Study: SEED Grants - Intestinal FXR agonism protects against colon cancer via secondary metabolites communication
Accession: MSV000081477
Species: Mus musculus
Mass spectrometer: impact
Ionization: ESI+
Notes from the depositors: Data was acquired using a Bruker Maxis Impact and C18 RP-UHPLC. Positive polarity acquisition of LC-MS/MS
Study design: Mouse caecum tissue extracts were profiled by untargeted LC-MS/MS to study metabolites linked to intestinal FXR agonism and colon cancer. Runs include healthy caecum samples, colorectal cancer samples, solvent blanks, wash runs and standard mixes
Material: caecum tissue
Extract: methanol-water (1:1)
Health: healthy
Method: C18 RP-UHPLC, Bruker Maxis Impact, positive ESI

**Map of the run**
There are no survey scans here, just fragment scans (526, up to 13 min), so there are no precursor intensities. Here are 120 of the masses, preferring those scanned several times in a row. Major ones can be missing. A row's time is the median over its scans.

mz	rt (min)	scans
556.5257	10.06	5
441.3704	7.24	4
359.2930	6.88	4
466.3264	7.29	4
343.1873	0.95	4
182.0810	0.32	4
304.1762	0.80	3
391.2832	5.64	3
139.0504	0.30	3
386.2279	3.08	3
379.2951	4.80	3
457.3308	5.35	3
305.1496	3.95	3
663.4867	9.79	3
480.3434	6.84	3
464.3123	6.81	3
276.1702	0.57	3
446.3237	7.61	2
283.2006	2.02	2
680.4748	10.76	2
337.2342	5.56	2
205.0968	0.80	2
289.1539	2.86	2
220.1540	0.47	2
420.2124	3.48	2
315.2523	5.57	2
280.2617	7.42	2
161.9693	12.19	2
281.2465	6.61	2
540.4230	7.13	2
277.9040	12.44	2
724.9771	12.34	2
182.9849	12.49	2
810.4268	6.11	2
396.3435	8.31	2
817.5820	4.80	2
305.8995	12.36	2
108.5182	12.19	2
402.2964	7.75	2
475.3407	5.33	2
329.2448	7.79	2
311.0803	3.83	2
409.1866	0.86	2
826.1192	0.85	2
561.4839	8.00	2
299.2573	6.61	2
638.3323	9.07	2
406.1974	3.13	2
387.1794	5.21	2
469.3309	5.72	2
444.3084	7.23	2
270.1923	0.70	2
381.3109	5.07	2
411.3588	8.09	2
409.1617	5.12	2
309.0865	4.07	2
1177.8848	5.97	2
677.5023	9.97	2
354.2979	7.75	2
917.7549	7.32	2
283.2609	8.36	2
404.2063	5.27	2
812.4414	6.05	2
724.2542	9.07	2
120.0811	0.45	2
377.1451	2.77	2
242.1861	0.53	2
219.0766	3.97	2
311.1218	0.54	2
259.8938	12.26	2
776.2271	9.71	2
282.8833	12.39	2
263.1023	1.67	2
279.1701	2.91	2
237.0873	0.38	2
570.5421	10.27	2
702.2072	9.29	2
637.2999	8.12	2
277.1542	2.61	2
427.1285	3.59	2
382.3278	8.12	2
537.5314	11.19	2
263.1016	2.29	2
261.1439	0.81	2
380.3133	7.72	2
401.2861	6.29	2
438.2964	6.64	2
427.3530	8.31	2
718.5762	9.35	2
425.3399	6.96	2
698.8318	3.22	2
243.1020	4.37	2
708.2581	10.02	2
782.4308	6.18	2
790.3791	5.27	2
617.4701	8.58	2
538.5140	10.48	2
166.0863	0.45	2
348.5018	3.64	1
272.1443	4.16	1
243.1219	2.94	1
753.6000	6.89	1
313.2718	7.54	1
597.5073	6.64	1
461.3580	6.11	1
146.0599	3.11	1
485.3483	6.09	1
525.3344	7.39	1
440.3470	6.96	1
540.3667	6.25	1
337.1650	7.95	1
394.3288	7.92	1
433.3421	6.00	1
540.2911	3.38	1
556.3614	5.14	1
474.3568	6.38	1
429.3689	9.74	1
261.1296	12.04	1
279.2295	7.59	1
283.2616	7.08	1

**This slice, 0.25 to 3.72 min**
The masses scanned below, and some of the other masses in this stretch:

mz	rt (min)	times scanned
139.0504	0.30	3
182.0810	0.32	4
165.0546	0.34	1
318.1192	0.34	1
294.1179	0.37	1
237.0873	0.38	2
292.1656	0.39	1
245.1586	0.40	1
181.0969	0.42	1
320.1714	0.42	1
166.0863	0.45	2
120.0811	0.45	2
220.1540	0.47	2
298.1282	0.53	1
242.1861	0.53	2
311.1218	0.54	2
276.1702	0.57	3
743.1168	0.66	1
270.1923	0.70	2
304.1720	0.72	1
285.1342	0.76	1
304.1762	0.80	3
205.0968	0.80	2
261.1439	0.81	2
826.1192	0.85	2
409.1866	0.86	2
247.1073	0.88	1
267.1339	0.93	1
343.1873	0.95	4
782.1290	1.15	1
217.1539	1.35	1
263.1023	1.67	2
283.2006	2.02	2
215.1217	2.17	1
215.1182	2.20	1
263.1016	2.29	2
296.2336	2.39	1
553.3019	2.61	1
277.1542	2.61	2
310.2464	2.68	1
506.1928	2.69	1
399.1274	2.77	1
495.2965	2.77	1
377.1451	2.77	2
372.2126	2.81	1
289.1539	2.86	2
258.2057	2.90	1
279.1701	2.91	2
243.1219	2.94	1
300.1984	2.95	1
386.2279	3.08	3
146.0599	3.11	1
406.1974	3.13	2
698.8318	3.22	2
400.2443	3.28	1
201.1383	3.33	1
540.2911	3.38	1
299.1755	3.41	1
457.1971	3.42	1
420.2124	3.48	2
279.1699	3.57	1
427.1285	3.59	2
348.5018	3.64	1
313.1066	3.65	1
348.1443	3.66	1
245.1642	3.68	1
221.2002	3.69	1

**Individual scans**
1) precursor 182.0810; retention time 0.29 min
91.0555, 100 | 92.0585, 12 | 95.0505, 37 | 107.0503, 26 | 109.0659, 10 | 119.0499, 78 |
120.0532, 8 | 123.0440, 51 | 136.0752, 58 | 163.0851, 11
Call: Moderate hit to Tyrosine, NC(Cc1ccc(O)cc1)C(=O)O; C9H11NO3 as [M+H]+. The formula is firmer than the structure. (Organic acids and derivatives > Carboxylic acids and derivatives).
Fragment ions: 91.0555 = C7H7+ (C2H5NO3 lost); 95.0505 = C6H7O+ (C3H5NO2 lost); 107.0503 = C7H7O+ (C2H5NO2 lost); 109.0659 = C7H9O+ (C2H3NO2 lost); 119.0499 = C8H7O+ (CH5NO2 lost); 123.0440 = C7H7O2+ (C2H5NO lost); 136.0752 = C8H10NO+ (CH2O2 lost)

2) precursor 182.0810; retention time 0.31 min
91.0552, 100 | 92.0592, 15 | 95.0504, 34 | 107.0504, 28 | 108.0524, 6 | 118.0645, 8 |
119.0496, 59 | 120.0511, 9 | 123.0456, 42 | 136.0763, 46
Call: Formula C9H11NO3, ion [M+H]+. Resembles Tyrosine (C(N)(Cc1ccc(O)cc1)C(=O)O) but not peak for peak; possibly an isomer. Alternative with the same formula: 3-Hydroxyphenylalanine (NC(Cc1cccc(O)c1)C(=O)O). Class: Organic acids and derivatives > Carboxylic acids and derivatives.
Fragment ions: 91.0552 = C7H7+ (C2H5NO3 lost); 95.0504 = C6H7O+ (C3H5NO2 lost); 107.0504 = C7H7O+ (C2H5NO2 lost); 119.0496 = C8H7O+ (CH5NO2 lost); 123.0456 = C7H7O2+ (C2H5NO lost); 136.0763 = C8H10NO+ (CH2O2 lost)

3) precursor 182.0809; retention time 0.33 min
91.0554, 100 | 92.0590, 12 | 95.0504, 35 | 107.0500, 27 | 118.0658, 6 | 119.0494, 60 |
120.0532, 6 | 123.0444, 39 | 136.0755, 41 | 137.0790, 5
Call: Tyrosine, C9H11NO3, [M+H]+, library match (level 2). SMILES NC(Cc1ccc(O)cc1)C(=O)O. Belongs to Organic acids and derivatives / Carboxylic acids and derivatives.
Fragment ions: 91.0554 = C7H7+ benzyl/tropylium; 95.0504 = C6H7O+ from *c1ccc(O)cc1; 107.0500 = C7H7O+ hydroxybenzyl; 119.0494 = C8H7O+ (CH5NO2 lost); 123.0444 = C7H7O2+ (C2H5NO lost); 136.0755 = C8H10NO+ tyrosine immonium

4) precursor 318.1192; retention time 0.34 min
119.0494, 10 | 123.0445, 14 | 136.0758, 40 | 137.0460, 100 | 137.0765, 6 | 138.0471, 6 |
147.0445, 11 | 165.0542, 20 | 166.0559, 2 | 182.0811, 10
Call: Unassigned.

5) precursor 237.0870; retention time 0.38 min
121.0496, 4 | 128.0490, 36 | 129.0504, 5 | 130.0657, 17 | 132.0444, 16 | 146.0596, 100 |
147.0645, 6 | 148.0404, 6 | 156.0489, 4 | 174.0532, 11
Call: C11H13N2O4+; most likely C11H12N2O4 as [M+H]+. No structure assigned. (p = 0.95).
Ranked candidates for C11H12N2O4 [M+H]+: 3-(3-hydroxy-2-oxo-2,3-dihydro-1H-indol-3-yl)-alanine, NC(CC1(O)C(=O)Nc2ccccc21)C(=O)O, p=0.31; O=C(O)C1CC2c3ccccc3N(O)C2(O)N1, p=0.11; 2-amino-3-(3,4-dihydroxyindol-3-yl)propanoic acid, NC(CC1(O)C=Nc2cccc(O)c21)C(=O)O, p=0.04; something else, p=0.54
Fragment ions: 121.0496 = C4H9O4+; 128.0490 = C9H6N+; 130.0657 = C9H8N+; 132.0444 = C8H6NO+; 146.0596 = C9H8NO+ (C2H5NO3 lost); 148.0404 = C8H6NO2+ (C3H7NO2 lost); 174.0532 = C10H8NO2+ (CH5NO2 lost)

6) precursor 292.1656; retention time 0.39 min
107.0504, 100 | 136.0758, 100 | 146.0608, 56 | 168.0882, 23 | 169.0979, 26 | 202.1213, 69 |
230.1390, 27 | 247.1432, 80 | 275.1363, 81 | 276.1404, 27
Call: C15H22N3O3+; most likely C15H21N3O3 as [M+H]+. No structure assigned. This scan alone may not settle the call. (p = 0.71).
Fragment ions: 107.0504 = C7H7O+; 136.0758 = C8H10NO+; 146.0608 = C9H8NO+; 169.0979 = C8H13N2O2+; 202.1213 = C13H16NO+ (C2H6N2O2 lost); 247.1432 = C14H19N2O2+ (CH3NO lost); 275.1363 = C15H19N2O3+ (NH3 lost)

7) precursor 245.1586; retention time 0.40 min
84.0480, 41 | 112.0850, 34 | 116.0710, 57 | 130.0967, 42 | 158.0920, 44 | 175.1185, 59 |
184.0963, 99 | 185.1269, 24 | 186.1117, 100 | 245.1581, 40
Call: C10H21N4O3+; most likely C10H20N4O3 as [M+H]+. No structure assigned. (p = 0.78). Likely class: Carboxylic acids and derivatives.
Ranked candidates for C10H20N4O3 [M+H]+: C4:0 N-Acyl Arginine, CCCC(=O)NC(CCCNC(=N)N)C(=O)O (in silico), p=0.13; CC(C)C(=O)NC(CCCNC(=N)N)C(=O)O (in silico), p=0.03; something else, p=0.84
Fragment ions: 116.0710 = C5H10NO2+; 130.0967 = C5H12N3O+; 158.0920 = C6H12N3O2+ (C4H9NO lost); 175.1185 = C6H15N4O2+ (C4H6O lost); 184.0963 = C9H14NO3+ (CH7N3 lost); 185.1269 = C9H17N2O2+ (CH4N2O lost); 186.1117 = C9H16NO3+ (CH5N3 lost); 245.1581 = C10H21N4O3+ precursor

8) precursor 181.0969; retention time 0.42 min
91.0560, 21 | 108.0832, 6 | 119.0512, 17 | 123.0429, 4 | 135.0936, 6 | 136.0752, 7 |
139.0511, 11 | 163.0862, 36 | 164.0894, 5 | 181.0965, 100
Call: Precursor loses H2O to 163.0862, C3H6 to 139.0511, CH3NO to 136.0752.

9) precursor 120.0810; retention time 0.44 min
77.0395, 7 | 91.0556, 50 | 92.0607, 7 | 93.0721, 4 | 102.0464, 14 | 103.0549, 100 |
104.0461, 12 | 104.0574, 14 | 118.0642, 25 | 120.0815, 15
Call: The ion is C8H10N+. May be an in-source fragment. (p = 1.00).
Fragment ions: 77.0395 = C6H5+ (C2H5N lost); 91.0556 = C7H7+ (CH3N lost); 103.0549 = C8H7+ (NH3 lost); 120.0815 = C8H10N+ precursor

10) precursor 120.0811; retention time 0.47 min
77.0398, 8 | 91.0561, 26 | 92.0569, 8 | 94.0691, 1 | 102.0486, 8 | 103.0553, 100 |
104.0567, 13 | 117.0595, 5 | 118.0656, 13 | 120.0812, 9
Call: The ion is C8H10N+. This scan alone may not settle the call. (p = 0.98).
Fragment ions: 77.0398 = C6H5+ (C2H5N lost); 103.0553 = C8H7+ (NH3 lost); 120.0812 = C8H10N+ precursor

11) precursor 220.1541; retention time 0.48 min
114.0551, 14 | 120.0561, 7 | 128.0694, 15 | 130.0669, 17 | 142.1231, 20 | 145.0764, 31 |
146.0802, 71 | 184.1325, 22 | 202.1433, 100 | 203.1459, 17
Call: Tentatively Miglustat, CCCCN1CC(O)C(O)C(O)C1CO (C10H21NO4, [M+H]+). This scan alone may not settle the call. (p = 0.54).
Ranked candidates for C10H21NO4 [M+H]+: Miglustat, CCCCN1CC(O)C(O)C(O)C1CO, p=0.54; 2-butyl-6-(hydroxymethyl)piperidine-3,4,5-triol, CCCCC1NC(CO)C(O)C(O)C1O, p=0.07; something else, p=0.39
Fragment ions: 114.0551 = C5H8NO2+; 142.1231 = C8H16NO+ (C2H6O3 lost); 146.0802 = C6H12NO3+ (C4H10O lost); 184.1325 = C10H18NO2+ (2 H2O lost); 202.1433 = C10H20NO3+ (H2O lost)

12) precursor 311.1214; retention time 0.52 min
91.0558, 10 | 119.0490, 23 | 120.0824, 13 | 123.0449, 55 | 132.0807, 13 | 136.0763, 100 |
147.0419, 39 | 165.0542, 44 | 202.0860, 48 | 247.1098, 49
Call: Tentatively Glutamyltyrosine, NC(CCC(=O)NC(Cc1ccc(O)cc1)C(=O)O)C(=O)O (C14H18N2O6, [M+H]+). (p = 0.55). Likely class: Carboxylic acids and derivatives.
Ranked candidates for C14H18N2O6 [M+H]+: Glutamyltyrosine, NC(CCC(=O)NC(Cc1ccc(O)cc1)C(=O)O)C(=O)O, p=0.55; alpha-Glutamyl-Tyrosine, NC(CCC(=O)O)C(=O)NC(Cc1ccc(O)cc1)C(=O)O, p=0.25; something else, p=0.20
Fragment ions: 91.0558 = C7H7+; 119.0490 = C8H7O+; 120.0824 = C8H10N+; 123.0449 = C7H7O2+; 132.0807 = C9H10N+; 136.0763 = C8H10NO+; 165.0542 = C9H9O3+; 202.0860 = C12H12NO2+; 247.1098 = C13H15N2O3+ (CH2O2 + H2O lost)

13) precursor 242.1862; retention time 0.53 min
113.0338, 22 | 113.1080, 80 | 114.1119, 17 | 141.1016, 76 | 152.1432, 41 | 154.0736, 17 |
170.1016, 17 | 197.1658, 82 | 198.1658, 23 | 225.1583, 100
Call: C12H24N3O2+; most likely C12H23N3O2 as [M+H]+. No structure assigned. (p = 0.81). Likely class: Carboxylic acids and derivatives.
Ranked candidates for C12H23N3O2 [M+H]+: 3-(4-aminobutyl)-6-(2-methylpropyl)piperazine-2,5-dione, CC(C)CC1NC(=O)C(CCCCN)NC1=O, p=0.27; 3-(4-aminobutyl)-6-[(2S)-butan-2-yl]piperazine-2,5-dione, CCC(C)C1NC(=O)C(CCCCN)NC1=O (in silico), p=0.08; something else, p=0.65
Fragment ions: 113.0338 = C4H5N2O2+; 113.1080 = C6H13N2+; 141.1016 = C7H13N2O+; 152.1432 = C10H18N+ (C2H6N2O2 lost); 197.1658 = C11H21N2O+ (CH3NO lost); 225.1583 = C12H21N2O2+ (NH3 lost)

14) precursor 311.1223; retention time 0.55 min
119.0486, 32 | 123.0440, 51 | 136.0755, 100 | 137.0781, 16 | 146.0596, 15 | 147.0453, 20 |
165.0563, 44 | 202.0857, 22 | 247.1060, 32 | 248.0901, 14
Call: Level 3: C14H18N2O6 | [M+H]+ | Glutamyltyrosine or isomer | NC(CCC(=O)NC(Cc1ccc(O)cc1)C(=O)O)C(=O)O. Class: Carboxylic acids and derivatives.
Fragment ions: 119.0486 = C8H7O+; 123.0440 = C7H7O2+; 136.0755 = C8H10NO+; 147.0453 = C9H7O2+; 202.0857 = C12H12NO2+; 248.0901 = C13H14NO4+ (CH5NO2 lost)

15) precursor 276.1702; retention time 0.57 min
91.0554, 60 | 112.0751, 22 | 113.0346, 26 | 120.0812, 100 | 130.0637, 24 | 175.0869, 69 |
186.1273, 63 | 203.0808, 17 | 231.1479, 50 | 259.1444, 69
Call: The ion is C15H22N3O2+. (p = 1.00). Likely class: Carboxylic acids and derivatives.
Ranked candidates for C15H21N3O2 [M+H]+: 3-(4-aminobutyl)-6-benzylpiperazine-2,5-dione, NCCCCC1NC(=O)C(Cc2ccccc2)NC1=O, p=0.17; CC(C)(N)CC1NC(=O)C(Cc2ccccc2)NC1=O (in silico), p=0.03; something else, p=0.80
Fragment ions: 91.0554 = C7H7+; 112.0751 = C6H10NO+; 113.0346 = C4H5N2O2+; 120.0812 = C8H10N+; 130.0637 = C9H8N+; 175.0869 = C10H11N2O+; 186.1273 = C13H16N+ (C2H6N2O2 lost); 203.0808 = C11H11N2O2+ (C4H11N lost); 231.1479 = C14H19N2O+ (CH3NO lost); 259.1444 = C15H19N2O2+ (NH3 lost)

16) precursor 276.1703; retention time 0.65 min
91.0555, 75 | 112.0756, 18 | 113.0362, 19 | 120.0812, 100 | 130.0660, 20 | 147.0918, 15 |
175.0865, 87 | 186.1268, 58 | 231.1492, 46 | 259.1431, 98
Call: The ion is C15H22N3O2+. (p = 1.00). Likely class: Carboxylic acids and derivatives.
Ranked candidates for C15H21N3O2 [M+H]+: 3-(4-aminobutyl)-6-benzylpiperazine-2,5-dione, NCCCCC1NC(=O)C(Cc2ccccc2)NC1=O, p=0.41; something else, p=0.59
Fragment ions: 91.0555 = C7H7+; 112.0756 = C6H10NO+; 120.0812 = C8H10N+; 130.0660 = C9H8N+; 147.0918 = C9H11N2+; 175.0865 = C10H11N2O+; 186.1268 = C13H16N+ (C2H6N2O2 lost); 231.1492 = C14H19N2O+ (CH3NO lost); 259.1431 = C15H19N2O2+ (NH3 lost)

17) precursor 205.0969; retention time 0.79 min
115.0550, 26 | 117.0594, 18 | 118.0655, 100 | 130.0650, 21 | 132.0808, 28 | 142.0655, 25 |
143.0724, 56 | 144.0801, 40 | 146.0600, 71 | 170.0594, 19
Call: [M+H]+, C11H12N2O2, NC(Cc1c[nH]c2ccccc12)C(=O)O, Tryptophan [level 2]. (Organoheterocyclic compounds > Indoles and derivatives).
Fragment ions: 115.0550 = C9H7+ (C2H6N2O2 lost); 118.0655 = C8H8N+ from *c1c[nH]c2ccccc12; 130.0650 = C9H8N+ indolylmethyl (quinolinium); 132.0808 = C9H10N+ from *Cc1c[nH]c2ccccc12; 142.0655 = C10H8N+ (CH5NO2 lost); 144.0801 = C10H10N+ (CH3NO2 lost); 146.0600 = C9H8NO+ (C2H5NO lost); 170.0594 = C11H8NO+ (H2O + NH3 lost)

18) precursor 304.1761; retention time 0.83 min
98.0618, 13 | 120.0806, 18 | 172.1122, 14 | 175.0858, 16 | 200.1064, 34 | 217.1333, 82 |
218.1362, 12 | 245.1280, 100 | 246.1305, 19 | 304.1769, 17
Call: Likely N=C(N)NCCCC1NC(=O)C(Cc2ccccc2)NC1=O or a close isomer (C15H21N5O2, [M+H]+). (p = 0.79). Likely class: Carboxylic acids and derivatives.
Fragment ions: 120.0806 = C8H10N+; 172.1122 = C12H14N+; 175.0858 = C10H11N2O+; 200.1064 = C13H14NO+; 217.1333 = C13H17N2O+ (C2H5N3O lost); 245.1280 = C14H17N2O2+ (CH5N3 lost); 304.1769 = C15H22N5O2+ precursor

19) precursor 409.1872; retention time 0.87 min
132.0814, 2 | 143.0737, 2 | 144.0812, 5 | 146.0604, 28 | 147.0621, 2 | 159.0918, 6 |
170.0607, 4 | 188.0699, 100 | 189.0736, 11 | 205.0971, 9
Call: The ion is C22H25N4O4+. (p = 0.99). Likely class: Indoles and derivatives.
Fragment ions: 144.0812 = C10H10N+; 146.0604 = C9H8NO+; 159.0918 = C10H11N2+; 188.0699 = C11H10NO2+; 205.0971 = C11H13N2O2+

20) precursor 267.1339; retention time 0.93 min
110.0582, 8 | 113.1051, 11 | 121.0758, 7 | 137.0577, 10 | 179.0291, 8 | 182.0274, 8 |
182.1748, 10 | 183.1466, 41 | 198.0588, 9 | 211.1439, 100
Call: C13H19N2O4+; most likely C13H18N2O4 as [M+H]+. No structure assigned. (p = 0.71). Likely class: Carboxylic acids and derivatives. This scan alone may not settle the call.
Fragment ions: 121.0758 = C7H9N2+; 211.1439 = C11H19N2O2+ (C2O2 lost)

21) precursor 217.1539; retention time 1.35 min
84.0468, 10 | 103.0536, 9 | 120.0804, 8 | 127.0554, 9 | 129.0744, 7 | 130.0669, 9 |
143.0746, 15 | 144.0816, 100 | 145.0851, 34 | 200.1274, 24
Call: Ion formula probably C10H21N2O3+. The call may need more than this one scan. Some main peaks are unassigned, so the spectrum may be mixed.

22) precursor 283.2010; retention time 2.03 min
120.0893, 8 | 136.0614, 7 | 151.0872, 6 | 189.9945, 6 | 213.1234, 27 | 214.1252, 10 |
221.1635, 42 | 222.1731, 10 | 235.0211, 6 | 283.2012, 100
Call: Tentative formulas, best first: C15H27N2O3+, score 0.19.

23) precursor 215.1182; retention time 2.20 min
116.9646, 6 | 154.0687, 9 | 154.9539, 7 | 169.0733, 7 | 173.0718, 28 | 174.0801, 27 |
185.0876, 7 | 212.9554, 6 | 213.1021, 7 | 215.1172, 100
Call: The ion is C13H15N2O+. This scan alone may not settle the call.

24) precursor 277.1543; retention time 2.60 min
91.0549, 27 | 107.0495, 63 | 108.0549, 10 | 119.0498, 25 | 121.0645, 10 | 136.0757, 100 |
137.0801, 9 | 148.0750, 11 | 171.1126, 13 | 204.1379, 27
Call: Level 3: C15H20N2O3 | [M+H]+ | Cyclo(Tyr-Leu) or isomer | C(C)(C)CC1NC(=O)C(Cc2ccc(O)cc2)NC1=O. (Organic acids and derivatives > Carboxylic acids and derivatives).
Fragment ions: 91.0549 = C7H7+; 107.0495 = C7H7O+; 119.0498 = C8H7O+; 121.0645 = C8H9O+; 136.0757 = C8H10NO+; 148.0750 = C9H10NO+; 171.1126 = C8H15N2O2+; 204.1379 = C13H18NO+ (C2H3NO2 lost)

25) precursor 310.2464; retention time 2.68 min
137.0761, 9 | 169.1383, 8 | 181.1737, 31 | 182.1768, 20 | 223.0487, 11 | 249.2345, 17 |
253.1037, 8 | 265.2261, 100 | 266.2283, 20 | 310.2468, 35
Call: Precursor loses CH3NO to 265.2261.

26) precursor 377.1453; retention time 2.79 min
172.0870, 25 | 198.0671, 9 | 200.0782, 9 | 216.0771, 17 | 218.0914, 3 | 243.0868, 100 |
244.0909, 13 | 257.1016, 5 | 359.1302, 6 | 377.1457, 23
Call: C17H20N4O6, [M+H]+: Riboflavin or an isomer (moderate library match). c1(C)cc2c(cc1C)nc1c(=O)[nH]c(=O)nc-1n2CC(O)C(O)C(O)CO. (Organoheterocyclic compounds / Pteridines and derivatives).
Fragment ions: 172.0870 = C10H10N3+; 198.0671 = C11H8N3O+; 377.1457 = C17H21N4O6+ precursor

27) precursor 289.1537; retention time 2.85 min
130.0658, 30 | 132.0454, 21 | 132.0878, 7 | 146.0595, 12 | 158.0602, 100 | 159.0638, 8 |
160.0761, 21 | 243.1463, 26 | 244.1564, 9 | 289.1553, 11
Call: C16H21N2O3+; most likely C16H20N2O3 as [M+H]+. No structure assigned. This scan alone may not settle the call. (p = 0.79).
Fragment ions: 130.0658 = C9H8N+; 132.0454 = C8H6NO+; 146.0595 = C9H8NO+; 158.0602 = C10H8NO+; 160.0761 = C10H10NO+; 289.1553 = C16H21N2O3+ precursor

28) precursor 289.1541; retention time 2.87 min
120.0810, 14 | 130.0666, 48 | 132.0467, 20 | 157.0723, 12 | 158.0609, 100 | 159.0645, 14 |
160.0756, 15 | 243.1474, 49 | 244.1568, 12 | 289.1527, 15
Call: C16H21N2O3+; most likely C16H20N2O3 as [M+H]+. No structure assigned. (p = 0.93). Likely class: Carboxylic acids and derivatives.
Ranked candidates for C16H20N2O3 [M+H]+: CC(C)CC1NC(C(=O)O)CC12C(=O)Nc1ccccc12 (in silico), p=0.18; something else, p=0.82
Fragment ions: 120.0810 = C8H10N+; 130.0666 = C9H8N+; 158.0609 = C10H8NO+; 160.0756 = C10H10NO+; 243.1474 = C15H19N2O+ (CH2O2 lost); 289.1527 = C16H21N2O3+ precursor

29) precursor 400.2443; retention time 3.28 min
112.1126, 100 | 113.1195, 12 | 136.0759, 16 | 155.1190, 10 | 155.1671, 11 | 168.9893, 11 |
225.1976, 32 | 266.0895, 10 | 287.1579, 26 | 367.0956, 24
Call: Low-mass fragments fit 112.1126 C7H14N+.

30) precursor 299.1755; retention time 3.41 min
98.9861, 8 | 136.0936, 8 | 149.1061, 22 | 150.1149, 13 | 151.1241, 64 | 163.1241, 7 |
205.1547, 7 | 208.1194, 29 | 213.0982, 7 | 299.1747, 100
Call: Low-mass fragments fit 151.1241 C9H15N2+. Tentative formulas, best first: C18H23N2O2+, score 0.39.

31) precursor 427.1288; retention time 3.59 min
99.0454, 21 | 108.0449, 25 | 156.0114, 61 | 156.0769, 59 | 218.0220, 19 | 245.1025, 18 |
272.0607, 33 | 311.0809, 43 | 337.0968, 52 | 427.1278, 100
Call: C17H23N4O7S+; most likely C17H22N4O7S as [M+H]+. No structure assigned. (p = 0.92). Likely class: Benzene and substituted derivatives.
Fragment ions: 99.0454 = C5H7O2+; 108.0449 = C6H6NO+; 156.0114 = C6H6NO2S+; 156.0769 = C6H10N3O2+; 311.0809 = C12H15N4O4S+; 337.0968 = C14H17N4O4S+ (C3H6O3 lost); 427.1278 = C17H23N4O7S+ precursor

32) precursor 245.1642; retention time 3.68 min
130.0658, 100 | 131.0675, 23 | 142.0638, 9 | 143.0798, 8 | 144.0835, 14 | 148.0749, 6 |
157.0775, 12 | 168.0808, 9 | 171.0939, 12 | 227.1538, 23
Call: Ion formula probably C15H21N2O+. (p = 0.66).
Fragment ions: 130.0658 = C9H8N+; 142.0638 = C10H8N+; 148.0749 = C9H10NO+ (C6H11N lost); 157.0775 = C10H9N2+ (C5H12O lost); 168.0808 = C12H10N+; 227.1538 = C15H19N2+ (H2O lost)

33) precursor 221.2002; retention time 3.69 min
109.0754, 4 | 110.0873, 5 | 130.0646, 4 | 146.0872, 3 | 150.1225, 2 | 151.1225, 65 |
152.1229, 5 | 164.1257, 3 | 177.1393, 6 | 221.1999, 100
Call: Ion formula probably C14H25N2+. The call may need more than this one scan. (p = 0.72).
Fragment ions: 109.0754 = C6H9N2+; 151.1225 = C9H15N2+ (C5H10 lost); 177.1393 = C11H17N2+ (C3H8 lost); 221.1999 = C14H25N2+ precursor

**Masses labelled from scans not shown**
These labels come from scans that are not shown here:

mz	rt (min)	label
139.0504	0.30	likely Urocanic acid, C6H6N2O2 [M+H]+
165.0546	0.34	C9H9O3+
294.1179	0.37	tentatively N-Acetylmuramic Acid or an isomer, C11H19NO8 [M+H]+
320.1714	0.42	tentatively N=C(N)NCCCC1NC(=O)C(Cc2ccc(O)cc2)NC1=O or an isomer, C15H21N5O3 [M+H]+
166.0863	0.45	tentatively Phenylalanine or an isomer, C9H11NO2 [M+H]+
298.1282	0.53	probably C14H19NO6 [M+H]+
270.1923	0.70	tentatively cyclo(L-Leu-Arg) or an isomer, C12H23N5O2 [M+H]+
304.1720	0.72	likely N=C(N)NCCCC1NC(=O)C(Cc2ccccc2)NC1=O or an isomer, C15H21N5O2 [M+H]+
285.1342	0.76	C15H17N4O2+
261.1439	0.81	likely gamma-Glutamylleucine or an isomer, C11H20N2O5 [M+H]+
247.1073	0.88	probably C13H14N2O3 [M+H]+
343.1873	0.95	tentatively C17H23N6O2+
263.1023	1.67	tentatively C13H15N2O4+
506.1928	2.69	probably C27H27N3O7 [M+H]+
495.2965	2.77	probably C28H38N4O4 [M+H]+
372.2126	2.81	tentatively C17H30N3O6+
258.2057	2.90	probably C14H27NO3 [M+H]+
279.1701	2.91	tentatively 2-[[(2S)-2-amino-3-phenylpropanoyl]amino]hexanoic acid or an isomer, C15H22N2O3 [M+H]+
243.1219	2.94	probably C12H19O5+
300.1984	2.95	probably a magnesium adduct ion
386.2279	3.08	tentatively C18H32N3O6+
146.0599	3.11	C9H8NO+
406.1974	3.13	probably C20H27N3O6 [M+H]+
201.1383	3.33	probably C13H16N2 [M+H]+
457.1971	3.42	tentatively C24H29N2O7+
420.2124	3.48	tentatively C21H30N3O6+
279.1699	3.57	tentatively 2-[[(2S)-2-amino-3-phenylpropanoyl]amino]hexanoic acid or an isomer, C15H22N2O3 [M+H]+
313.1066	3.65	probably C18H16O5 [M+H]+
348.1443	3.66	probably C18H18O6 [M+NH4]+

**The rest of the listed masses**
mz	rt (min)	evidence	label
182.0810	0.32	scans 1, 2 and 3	putatively Tyrosine, C9H11NO3 [M+H]+
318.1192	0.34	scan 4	no label
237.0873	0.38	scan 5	probably C11H12N2O4 [M+H]+
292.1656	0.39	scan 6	probably C15H21N3O3 [M+H]+
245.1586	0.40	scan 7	probably C10H20N4O3 [M+H]+
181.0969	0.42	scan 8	no label
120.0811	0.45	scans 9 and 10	C8H10N+
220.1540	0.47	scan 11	tentatively Miglustat, C10H21NO4 [M+H]+
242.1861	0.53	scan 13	probably C12H23N3O2 [M+H]+
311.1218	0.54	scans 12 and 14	tentatively Glutamyltyrosine, C14H18N2O6 [M+H]+
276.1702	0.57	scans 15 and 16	C15H22N3O2+
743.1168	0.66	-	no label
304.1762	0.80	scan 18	likely N=C(N)NCCCC1NC(=O)C(Cc2ccccc2)NC1=O or an isomer, C15H21N5O2 [M+H]+
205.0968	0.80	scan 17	putatively Tryptophan, C11H12N2O2 [M+H]+
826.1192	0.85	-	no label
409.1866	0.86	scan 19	C22H25N4O4+
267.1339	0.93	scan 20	probably C13H18N2O4 [M+H]+
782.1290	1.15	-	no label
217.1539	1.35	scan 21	tentatively C10H21N2O3+ (the spectrum may be mixed)
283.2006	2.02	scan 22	no label
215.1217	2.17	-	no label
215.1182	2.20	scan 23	probably C13H15N2O+
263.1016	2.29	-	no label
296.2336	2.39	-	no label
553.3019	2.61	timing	probably [2M+H]+ of the molecule that gives 277.1542 (tentatively Cyclo(Tyr-Leu) or an isomer)
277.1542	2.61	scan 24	tentatively Cyclo(Tyr-Leu) or an isomer, C15H20N2O3 [M+H]+
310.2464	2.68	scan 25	no label
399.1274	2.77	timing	probably [M+Na]+ of the molecule that gives 377.1451 (tentatively Riboflavin or an isomer)
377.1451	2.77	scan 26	tentatively Riboflavin or an isomer, C17H20N4O6 [M+H]+
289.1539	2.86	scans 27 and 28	probably C16H20N2O3 [M+H]+
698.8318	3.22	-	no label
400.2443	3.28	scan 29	no label
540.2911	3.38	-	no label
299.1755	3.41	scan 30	no label
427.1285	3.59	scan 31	probably C17H22N4O7S [M+H]+
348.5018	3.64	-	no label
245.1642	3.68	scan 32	tentatively C15H21N2O+
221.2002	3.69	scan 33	tentatively C14H25N2+

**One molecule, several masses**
- At 2.61 min, 2 masses probably come from one molecule, tentatively Cyclo(Tyr-Leu) or an isomer (C15H20N2O3): 277.1542 [M+H]+ and 553.3019 [2M+H]+.
- At 2.77 min, 2 masses probably come from one molecule, tentatively Riboflavin or an isomer (C17H20N4O6): 377.1451 [M+H]+ and 399.1274 [M+Na]+.